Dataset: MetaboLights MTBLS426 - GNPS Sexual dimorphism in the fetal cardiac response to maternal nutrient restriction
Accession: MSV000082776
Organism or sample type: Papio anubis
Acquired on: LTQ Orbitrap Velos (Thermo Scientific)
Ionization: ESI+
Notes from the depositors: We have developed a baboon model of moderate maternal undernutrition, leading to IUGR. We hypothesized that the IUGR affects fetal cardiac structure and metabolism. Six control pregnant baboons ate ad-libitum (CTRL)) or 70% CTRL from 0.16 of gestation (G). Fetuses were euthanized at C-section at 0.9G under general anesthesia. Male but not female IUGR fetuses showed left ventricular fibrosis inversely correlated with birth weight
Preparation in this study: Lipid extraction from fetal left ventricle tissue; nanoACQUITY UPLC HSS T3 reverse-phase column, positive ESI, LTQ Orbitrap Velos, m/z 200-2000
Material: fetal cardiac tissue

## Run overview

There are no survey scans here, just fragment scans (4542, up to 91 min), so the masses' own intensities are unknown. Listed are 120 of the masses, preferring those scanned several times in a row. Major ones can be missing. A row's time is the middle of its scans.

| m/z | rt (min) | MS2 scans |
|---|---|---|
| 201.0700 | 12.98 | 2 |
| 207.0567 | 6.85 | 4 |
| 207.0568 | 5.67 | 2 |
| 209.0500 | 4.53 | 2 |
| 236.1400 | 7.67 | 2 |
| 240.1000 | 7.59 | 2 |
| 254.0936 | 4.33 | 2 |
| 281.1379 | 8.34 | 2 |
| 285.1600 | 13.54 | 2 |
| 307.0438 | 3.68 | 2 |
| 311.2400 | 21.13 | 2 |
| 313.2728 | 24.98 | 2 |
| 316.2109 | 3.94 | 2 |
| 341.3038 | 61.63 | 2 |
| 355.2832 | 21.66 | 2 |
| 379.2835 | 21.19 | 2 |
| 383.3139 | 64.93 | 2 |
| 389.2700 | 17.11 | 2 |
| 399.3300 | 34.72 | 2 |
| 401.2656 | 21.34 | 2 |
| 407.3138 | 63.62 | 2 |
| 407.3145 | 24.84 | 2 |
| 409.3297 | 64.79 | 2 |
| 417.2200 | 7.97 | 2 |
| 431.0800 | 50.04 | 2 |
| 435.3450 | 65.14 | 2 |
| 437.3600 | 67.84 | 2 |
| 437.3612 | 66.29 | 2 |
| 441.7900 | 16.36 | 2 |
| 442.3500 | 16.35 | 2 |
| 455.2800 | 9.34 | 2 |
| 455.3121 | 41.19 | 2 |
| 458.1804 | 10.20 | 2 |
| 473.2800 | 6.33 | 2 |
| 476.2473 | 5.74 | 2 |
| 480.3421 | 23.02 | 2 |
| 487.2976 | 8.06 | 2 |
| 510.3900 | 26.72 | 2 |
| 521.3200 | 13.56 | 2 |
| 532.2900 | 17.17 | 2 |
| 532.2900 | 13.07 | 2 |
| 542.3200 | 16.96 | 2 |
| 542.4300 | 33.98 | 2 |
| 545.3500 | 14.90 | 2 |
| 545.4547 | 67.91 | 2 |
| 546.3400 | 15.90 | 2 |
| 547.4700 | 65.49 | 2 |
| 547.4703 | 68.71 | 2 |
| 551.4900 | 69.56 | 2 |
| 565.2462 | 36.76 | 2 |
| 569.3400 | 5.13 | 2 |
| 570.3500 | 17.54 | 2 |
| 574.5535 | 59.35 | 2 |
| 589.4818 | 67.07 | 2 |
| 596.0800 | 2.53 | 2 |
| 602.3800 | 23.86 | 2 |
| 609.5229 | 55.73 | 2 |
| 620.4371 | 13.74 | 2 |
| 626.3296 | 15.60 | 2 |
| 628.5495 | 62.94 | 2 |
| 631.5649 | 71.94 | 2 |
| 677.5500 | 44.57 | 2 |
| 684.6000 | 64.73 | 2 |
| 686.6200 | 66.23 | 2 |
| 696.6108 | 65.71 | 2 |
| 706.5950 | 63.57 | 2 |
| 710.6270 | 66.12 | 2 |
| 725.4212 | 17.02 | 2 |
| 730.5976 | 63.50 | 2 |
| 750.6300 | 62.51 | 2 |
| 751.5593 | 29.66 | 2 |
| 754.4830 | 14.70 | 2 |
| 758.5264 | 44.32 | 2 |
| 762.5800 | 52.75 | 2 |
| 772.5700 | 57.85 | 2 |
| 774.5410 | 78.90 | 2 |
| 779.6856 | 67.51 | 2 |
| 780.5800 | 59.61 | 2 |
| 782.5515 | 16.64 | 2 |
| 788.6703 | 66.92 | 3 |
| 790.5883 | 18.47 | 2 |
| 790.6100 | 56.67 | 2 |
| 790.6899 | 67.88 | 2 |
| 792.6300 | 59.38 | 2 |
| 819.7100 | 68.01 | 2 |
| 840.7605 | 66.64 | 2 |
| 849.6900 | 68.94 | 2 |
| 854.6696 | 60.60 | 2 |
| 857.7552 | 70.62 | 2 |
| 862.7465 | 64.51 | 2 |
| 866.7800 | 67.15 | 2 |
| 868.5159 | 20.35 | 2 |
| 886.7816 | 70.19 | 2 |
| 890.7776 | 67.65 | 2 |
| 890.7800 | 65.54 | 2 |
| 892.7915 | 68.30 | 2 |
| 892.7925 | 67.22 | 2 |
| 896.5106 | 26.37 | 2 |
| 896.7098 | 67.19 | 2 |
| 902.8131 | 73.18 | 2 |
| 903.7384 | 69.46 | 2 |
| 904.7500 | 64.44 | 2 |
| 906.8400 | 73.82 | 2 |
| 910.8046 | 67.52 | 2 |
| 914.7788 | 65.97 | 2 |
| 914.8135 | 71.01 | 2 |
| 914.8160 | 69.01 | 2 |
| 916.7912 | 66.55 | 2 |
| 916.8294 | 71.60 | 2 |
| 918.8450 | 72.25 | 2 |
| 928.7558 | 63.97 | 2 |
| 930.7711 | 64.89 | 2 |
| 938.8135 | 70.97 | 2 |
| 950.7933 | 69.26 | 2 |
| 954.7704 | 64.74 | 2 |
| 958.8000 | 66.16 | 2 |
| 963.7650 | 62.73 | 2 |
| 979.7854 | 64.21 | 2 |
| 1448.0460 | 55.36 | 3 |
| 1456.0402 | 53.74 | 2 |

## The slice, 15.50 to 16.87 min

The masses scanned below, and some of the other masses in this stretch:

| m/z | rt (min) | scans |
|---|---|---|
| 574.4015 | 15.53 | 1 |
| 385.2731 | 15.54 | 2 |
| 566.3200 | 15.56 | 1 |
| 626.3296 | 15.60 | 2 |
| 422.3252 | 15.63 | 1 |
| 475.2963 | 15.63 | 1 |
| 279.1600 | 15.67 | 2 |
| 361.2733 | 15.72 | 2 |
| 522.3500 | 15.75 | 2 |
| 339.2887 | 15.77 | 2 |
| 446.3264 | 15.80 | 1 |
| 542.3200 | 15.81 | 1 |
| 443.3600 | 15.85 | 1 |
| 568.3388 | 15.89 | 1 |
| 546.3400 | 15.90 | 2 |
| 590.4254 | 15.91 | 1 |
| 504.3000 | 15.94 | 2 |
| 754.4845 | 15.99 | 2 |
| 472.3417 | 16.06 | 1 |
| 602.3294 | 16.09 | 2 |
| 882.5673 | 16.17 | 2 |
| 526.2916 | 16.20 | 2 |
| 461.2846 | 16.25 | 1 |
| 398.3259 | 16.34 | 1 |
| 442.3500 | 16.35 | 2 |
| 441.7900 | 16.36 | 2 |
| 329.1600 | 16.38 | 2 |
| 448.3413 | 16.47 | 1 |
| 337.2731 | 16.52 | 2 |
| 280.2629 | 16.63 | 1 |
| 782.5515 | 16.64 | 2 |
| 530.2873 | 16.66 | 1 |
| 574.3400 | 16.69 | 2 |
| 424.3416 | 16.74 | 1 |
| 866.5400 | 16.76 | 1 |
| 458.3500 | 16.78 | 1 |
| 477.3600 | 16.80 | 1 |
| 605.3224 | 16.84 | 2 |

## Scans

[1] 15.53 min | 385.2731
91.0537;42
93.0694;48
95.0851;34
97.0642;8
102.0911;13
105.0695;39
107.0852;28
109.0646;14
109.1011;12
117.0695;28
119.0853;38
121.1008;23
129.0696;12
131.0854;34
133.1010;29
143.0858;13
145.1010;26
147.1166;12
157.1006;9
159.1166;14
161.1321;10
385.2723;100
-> The ion is C25H37O3+. Confidence 1.00.
Peak assignments:
m/z 385.2723 C25H37O3+ precursor
m/z 161.1321 C12H17+
m/z 159.1166 C12H15+
m/z 157.1006 C12H13+
m/z 147.1166 C11H15+
m/z 145.1010 C11H13+
m/z 143.0858 C11H11+
m/z 133.1010 C10H13+
m/z 131.0854 C10H11+
m/z 129.0696 C10H9+
m/z 121.1008 C9H13+
m/z 119.0853 C9H11+
m/z 117.0695 C9H9+
m/z 109.1011 C8H13+
m/z 109.0646 C7H9O+
m/z 107.0852 C8H11+
m/z 105.0695 C8H9+
m/z 97.0642 C6H9O+
m/z 95.0851 C7H11+
m/z 93.0694 C7H9+
m/z 91.0537 C7H7+

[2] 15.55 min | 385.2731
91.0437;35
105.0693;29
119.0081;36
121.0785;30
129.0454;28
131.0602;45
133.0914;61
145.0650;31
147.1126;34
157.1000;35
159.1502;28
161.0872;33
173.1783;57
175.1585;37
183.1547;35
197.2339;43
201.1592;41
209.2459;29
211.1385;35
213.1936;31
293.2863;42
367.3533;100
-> The ion is C25H37O3+. This scan alone may not settle the call. Some main peaks are unassigned, so the spectrum may be mixed.

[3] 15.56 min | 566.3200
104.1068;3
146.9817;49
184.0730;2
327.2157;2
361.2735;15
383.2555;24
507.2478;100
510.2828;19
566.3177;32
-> Likely formula C28H50NO7P ([M+Na]+, ion C28H50NNaO7P+). Confidence 0.91.
Peak assignments:
m/z 566.3177 C28H50NNaO7P+ precursor
m/z 507.2478 C25H41NaO7P+ loss of C3H9N
m/z 361.2735 C23H37O3+
m/z 146.9817 C2H5NaO4P+

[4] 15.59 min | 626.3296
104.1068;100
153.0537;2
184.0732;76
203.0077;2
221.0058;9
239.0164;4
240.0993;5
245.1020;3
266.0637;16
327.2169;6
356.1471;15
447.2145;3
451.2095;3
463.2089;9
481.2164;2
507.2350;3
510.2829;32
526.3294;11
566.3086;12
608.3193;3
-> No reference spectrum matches. Formula: undetermined. Precursor loses C2H4O2 to 566.3086. Fragments with one fitting formula: 104.1068 C5H14NO+.

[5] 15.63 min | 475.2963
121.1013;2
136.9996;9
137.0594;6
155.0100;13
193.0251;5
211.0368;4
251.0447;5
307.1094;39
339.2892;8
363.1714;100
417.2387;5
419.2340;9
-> Likely formula C28H43O4P ([M+H]+, ion C28H44O4P+). Confidence 0.95.
Peak assignments:
m/z 419.2340 C24H36O4P+ loss of C4H8
m/z 363.1714 C20H28O4P+
m/z 307.1094 C16H20O4P+
m/z 136.9996 C3H6O4P+
Chance of each structure for C28H43O4P [M+H]+:
bis(2,4-ditert-butylphenyl) hydrogen phosphate, CC(C)(C)c1ccc(OP(=O)(O)Oc2ccc(C(C)(C)C)cc2C(C)(C)C)c(C(C)(C)C)c1 (34%)
other (66%)

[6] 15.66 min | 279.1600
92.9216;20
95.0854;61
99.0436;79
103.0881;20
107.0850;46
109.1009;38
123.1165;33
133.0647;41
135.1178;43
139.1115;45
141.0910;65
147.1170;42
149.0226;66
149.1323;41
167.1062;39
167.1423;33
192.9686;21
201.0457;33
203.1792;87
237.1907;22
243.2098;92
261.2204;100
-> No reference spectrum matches. Formula: undetermined. Fragments with one fitting formula: 149.1323 C11H17+, 147.1170 C11H15+, 141.0910 C8H13O2+, 123.1165 C9H15+, 109.1009 C8H13+, 107.0850 C8H11+, 95.0854 C7H11+.

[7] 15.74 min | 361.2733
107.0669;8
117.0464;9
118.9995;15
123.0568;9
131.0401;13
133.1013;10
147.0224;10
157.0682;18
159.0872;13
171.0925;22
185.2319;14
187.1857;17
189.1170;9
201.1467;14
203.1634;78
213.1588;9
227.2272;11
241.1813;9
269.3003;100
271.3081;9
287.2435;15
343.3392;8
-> The ion is C23H37O3+. This scan alone may not settle the call. Some main peaks are unassigned, so the spectrum may be mixed.

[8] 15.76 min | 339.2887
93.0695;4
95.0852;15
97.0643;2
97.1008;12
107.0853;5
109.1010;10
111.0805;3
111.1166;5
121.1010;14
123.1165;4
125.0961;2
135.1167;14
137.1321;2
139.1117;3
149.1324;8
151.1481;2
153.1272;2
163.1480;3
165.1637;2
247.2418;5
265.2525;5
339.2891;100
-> Likely formula C21H40O4 ([M+H-H2O]+, ion C21H39O3+). Confidence 0.84.
Peak assignments:
m/z 339.2891 C21H39O3+ precursor
m/z 265.2525 C18H33O+ loss of C3H6O2
m/z 247.2418 C18H31+ loss of C3H8O3
m/z 165.1637 C12H21+
m/z 163.1480 C12H19+
m/z 153.1272 C10H17O+
m/z 151.1481 C11H19+
m/z 149.1324 C11H17+
m/z 139.1117 C9H15O+
m/z 137.1321 C10H17+
m/z 135.1167 C10H15+
m/z 125.0961 C8H13O+
m/z 123.1165 C9H15+
m/z 121.1010 C9H13+
m/z 111.1166 C8H15+
m/z 111.0805 C7H11O+
m/z 109.1010 C8H13+
m/z 107.0853 C8H11+
m/z 97.1008 C7H13+
m/z 97.0643 C6H9O+
m/z 95.0852 C7H11+
m/z 93.0695 C7H9+

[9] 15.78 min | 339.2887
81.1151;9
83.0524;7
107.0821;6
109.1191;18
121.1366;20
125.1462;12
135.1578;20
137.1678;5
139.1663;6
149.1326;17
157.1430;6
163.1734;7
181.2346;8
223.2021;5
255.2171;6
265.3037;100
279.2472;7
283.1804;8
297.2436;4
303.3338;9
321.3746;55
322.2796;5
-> The ion is C21H39O3+. This scan alone may not settle the call. Some main peaks are unassigned, so the spectrum may be mixed.

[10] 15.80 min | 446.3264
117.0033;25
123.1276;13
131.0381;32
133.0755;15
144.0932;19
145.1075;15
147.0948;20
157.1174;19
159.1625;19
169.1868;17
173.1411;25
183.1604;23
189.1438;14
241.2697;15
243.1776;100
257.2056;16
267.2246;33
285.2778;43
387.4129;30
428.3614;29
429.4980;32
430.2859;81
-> Ion formula probably C27H44NO4+. This scan alone may not settle the call. Some main peaks are unassigned, so the spectrum may be mixed.

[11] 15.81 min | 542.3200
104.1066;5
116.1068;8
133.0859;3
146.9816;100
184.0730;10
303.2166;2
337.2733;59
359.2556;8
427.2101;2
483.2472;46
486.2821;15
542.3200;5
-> Likely formula C26H50NO7P ([M+Na]+, ion C26H50NNaO7P+). Confidence 0.94.
Peak assignments:
m/z 542.3200 C26H50NNaO7P+ precursor
m/z 483.2472 C23H41NaO7P+ loss of C3H9N
m/z 337.2733 C21H37O3+
m/z 146.9816 C2H5NaO4P+
m/z 116.1068 C6H14NO+
m/z 104.1066 C5H14NO+

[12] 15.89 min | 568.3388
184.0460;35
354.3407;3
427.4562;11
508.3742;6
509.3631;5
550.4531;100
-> The ion is C30H51NO7P+. This scan alone may not settle the call. Some main peaks are unassigned, so the spectrum may be mixed.

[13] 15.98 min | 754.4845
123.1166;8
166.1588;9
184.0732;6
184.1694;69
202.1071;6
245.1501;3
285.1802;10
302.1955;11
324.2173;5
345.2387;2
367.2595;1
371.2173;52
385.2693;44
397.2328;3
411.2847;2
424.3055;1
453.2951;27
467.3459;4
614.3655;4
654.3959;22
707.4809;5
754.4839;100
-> Ion formula probably C39H68N3O11+. Confidence 0.59.
Peak assignments:
m/z 754.4839 C39H68N3O11+ precursor
m/z 614.3655 C30H52N3O10+
m/z 467.3459 C26H47N2O5+
m/z 453.2951 C24H41N2O6+
m/z 397.2328 C20H33N2O6+
m/z 385.2693 C20H37N2O5+
m/z 371.2173 C18H31N2O6+
m/z 324.2173 C18H30NO4+
m/z 302.1955 C15H28NO5+
m/z 285.1802 C14H25N2O4+
m/z 245.1501 C11H21N2O4+
m/z 202.1071 C9H16NO4+
m/z 184.1694 C11H22NO+
m/z 166.1588 C11H20N+
m/z 123.1166 C9H15+

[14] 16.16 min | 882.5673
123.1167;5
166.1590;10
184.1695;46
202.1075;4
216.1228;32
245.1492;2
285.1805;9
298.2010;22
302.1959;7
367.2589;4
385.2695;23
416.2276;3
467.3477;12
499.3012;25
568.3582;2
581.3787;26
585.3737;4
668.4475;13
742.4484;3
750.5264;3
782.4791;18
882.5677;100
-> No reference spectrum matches. Formula: undetermined. Fragments with one fitting formula: 166.1590 C11H20N+, 123.1167 C9H15+.

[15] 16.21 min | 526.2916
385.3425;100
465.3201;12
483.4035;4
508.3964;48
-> The ion is C27H45NO7P+. This scan alone may not settle the call. Some main peaks are unassigned, so the spectrum may be mixed.

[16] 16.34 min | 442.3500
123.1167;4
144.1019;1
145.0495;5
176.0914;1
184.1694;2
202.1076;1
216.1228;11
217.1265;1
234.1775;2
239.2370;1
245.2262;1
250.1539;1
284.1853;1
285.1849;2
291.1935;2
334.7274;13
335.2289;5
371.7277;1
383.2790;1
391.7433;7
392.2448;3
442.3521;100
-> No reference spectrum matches. Formula: undetermined. Fragments with one fitting formula: 144.1019 C7H14NO2+, 123.1167 C9H15+.

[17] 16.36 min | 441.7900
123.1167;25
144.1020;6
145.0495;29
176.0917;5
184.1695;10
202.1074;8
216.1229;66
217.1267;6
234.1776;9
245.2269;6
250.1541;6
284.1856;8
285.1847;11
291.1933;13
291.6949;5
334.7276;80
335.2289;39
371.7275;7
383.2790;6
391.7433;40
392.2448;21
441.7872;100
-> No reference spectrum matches. Formula: undetermined. Fragments with one fitting formula: 144.1020 C7H14NO2+, 123.1167 C9H15+.

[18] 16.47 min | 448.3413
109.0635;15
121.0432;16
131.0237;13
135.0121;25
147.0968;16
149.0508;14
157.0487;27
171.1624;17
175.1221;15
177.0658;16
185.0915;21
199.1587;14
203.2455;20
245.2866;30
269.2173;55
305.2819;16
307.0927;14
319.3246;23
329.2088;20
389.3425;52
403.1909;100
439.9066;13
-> Ion formula probably C27H46NO4+. Some main peaks are unassigned, so the spectrum may be mixed.

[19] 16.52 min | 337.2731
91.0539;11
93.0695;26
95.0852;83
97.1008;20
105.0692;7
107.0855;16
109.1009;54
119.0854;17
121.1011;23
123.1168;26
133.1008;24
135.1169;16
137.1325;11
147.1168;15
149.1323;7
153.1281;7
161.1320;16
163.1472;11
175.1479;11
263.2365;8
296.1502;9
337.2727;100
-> Probably MG 18:2, C21H38O4, as [M+H-H2O]+. Confidence 0.70.
Peak assignments:
m/z 337.2727 C21H37O3+ precursor
m/z 263.2365 C18H31O+ loss of C3H6O2
m/z 175.1479 C13H19+
m/z 163.1472 C12H19+
m/z 161.1320 C12H17+
m/z 153.1281 C10H17O+
m/z 149.1323 C11H17+
m/z 147.1168 C11H15+
m/z 137.1325 C10H17+
m/z 135.1169 C10H15+
m/z 133.1008 C10H13+
m/z 123.1168 C9H15+
m/z 121.1011 C9H13+
m/z 119.0854 C9H11+
m/z 109.1009 C8H13+
m/z 107.0855 C8H11+
m/z 105.0692 C8H9+
m/z 97.1008 C7H13+
m/z 95.0852 C7H11+
m/z 93.0695 C7H9+
m/z 91.0539 C7H7+

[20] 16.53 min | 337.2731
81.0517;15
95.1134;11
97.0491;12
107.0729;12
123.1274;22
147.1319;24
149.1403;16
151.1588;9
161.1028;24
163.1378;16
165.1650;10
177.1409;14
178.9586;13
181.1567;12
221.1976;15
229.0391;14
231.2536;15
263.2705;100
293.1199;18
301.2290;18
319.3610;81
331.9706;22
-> The ion is C21H37O3+. This scan alone may not settle the call. Some main peaks are unassigned, so the spectrum may be mixed.

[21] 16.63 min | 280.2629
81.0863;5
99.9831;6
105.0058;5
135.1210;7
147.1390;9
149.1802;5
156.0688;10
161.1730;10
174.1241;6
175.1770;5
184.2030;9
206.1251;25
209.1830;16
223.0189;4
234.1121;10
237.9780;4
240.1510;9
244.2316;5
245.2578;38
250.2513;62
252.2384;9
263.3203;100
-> Ion formula probably C18H34NO+. Some main peaks are unassigned, so the spectrum may be mixed.

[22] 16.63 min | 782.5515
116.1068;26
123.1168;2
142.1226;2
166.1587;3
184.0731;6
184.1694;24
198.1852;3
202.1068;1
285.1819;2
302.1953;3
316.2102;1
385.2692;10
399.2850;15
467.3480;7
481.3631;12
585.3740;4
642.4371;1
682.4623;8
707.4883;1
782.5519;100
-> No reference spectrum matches. Formula: undetermined. Fragments with one fitting formula: 166.1587 C11H20N+, 142.1226 C8H16NO+, 123.1168 C9H15+.

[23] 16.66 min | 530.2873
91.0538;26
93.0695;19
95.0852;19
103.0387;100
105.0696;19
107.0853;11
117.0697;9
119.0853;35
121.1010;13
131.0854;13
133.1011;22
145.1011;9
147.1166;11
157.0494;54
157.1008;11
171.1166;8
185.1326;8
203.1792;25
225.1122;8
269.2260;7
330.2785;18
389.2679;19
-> Likely formula C26H44NO8P ([M+H]+, ion C26H45NO8P+). Confidence 0.98. Likely class: Glycerophospholipids.
Peak assignments:
m/z 389.2679 C24H37O4+
m/z 330.2785 C22H36NO+
m/z 269.2260 C20H29+
m/z 225.1122 C12H17O4+
m/z 203.1792 C15H23+
m/z 185.1326 C14H17+
m/z 171.1166 C13H15+
m/z 157.1008 C12H13+
m/z 157.0494 C7H9O4+
m/z 147.1166 C11H15+
m/z 145.1011 C11H13+
m/z 133.1011 C10H13+
m/z 131.0854 C10H11+
m/z 121.1010 C9H13+
m/z 119.0853 C9H11+
m/z 117.0697 C9H9+
m/z 107.0853 C8H11+
m/z 105.0696 C8H9+
m/z 103.0387 C4H7O3+
m/z 95.0852 C7H11+
m/z 93.0695 C7H9+
m/z 91.0538 C7H7+
Chance of each structure for C26H44NO8P [M+H]+:
CCCCCC=CCC=CCC=CCC=CCCCC(=O)OCC(COP(=O)(O)OCCN)OC=O (in silico) (7%)
CCCCCC=CCC=CCC=CCC=CCCCC(=O)OC(COC=O)COP(=O)(O)OCCN (in silico) (6%)
other (87%)

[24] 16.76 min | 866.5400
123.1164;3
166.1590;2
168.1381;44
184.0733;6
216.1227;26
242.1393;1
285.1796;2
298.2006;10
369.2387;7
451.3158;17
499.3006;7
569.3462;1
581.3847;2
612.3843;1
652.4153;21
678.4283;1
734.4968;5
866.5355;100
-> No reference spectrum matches. Formula: undetermined. Precursor loses C5H8O4 to 734.4968. Fragments with one fitting formula: 166.1590 C11H20N+, 123.1164 C9H15+.

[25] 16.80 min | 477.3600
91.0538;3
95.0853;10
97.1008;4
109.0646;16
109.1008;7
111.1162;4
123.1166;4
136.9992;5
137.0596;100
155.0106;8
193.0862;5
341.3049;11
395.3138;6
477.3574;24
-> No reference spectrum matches. Candidate ion formulas, none certain: C26H53O5S+, score 0.40. Fragments with one fitting formula: 109.1008 C8H13+, 95.0853 C7H11+.

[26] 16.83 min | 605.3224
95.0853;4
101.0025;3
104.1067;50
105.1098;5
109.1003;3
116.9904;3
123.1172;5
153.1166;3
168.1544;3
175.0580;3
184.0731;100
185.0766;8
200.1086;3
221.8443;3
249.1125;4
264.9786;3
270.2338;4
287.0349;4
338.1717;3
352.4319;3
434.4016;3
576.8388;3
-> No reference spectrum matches. Formula: undetermined. Fragments with one fitting formula: 123.1172 C9H15+, 104.1067 C5H14NO+.

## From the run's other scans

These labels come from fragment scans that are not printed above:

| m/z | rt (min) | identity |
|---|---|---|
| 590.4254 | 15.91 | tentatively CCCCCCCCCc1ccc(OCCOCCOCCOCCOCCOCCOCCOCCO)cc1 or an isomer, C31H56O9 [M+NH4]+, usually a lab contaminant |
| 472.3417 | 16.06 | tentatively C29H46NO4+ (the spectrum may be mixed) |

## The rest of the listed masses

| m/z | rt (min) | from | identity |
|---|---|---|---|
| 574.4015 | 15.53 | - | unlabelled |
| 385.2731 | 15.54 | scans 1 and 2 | C25H37O3+ |
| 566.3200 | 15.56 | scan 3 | probably C28H50NO7P [M+Na]+ |
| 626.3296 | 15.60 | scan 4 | unlabelled |
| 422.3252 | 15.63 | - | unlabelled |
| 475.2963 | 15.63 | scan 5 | probably C28H43O4P [M+H]+ |
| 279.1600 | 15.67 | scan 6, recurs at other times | unlabelled (perhaps background, or a peak's tail) |
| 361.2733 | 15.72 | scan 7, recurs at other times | probably C23H37O3+ (the spectrum may be mixed) (perhaps background, or a peak's tail) |
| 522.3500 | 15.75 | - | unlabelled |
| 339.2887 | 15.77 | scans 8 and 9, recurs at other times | probably C21H40O4 [M+H-H2O]+ (perhaps background, or a peak's tail) |
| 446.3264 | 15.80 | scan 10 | tentatively C27H44NO4+ (the spectrum may be mixed) |
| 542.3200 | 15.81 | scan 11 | probably C26H50NO7P [M+Na]+ |
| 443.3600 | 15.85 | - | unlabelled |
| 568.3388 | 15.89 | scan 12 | probably C30H51NO7P+ (the spectrum may be mixed) |
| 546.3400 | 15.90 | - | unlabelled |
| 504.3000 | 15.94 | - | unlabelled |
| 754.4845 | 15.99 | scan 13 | tentatively C39H68N3O11+ |
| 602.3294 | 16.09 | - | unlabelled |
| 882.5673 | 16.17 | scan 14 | unlabelled |
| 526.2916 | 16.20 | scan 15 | probably C27H45NO7P+ (the spectrum may be mixed) |
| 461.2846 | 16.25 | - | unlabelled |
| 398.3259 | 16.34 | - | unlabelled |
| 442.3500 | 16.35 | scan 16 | unlabelled |
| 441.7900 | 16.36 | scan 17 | unlabelled |
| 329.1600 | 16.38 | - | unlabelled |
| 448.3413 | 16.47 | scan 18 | tentatively C27H46NO4+ (the spectrum may be mixed) |
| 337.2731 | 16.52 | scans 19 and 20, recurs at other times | likely MG 18:2, C21H38O4 [M+H-H2O]+ (perhaps background, or a peak's tail) |
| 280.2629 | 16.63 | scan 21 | tentatively C18H34NO+ (the spectrum may be mixed) |
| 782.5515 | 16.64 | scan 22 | unlabelled |
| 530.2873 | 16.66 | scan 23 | probably C26H44NO8P [M+H]+ |
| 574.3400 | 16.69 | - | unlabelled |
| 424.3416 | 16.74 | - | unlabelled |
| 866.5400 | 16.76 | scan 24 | unlabelled |
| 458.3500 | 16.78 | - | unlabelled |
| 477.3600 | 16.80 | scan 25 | unlabelled |
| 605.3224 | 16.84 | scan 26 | unlabelled |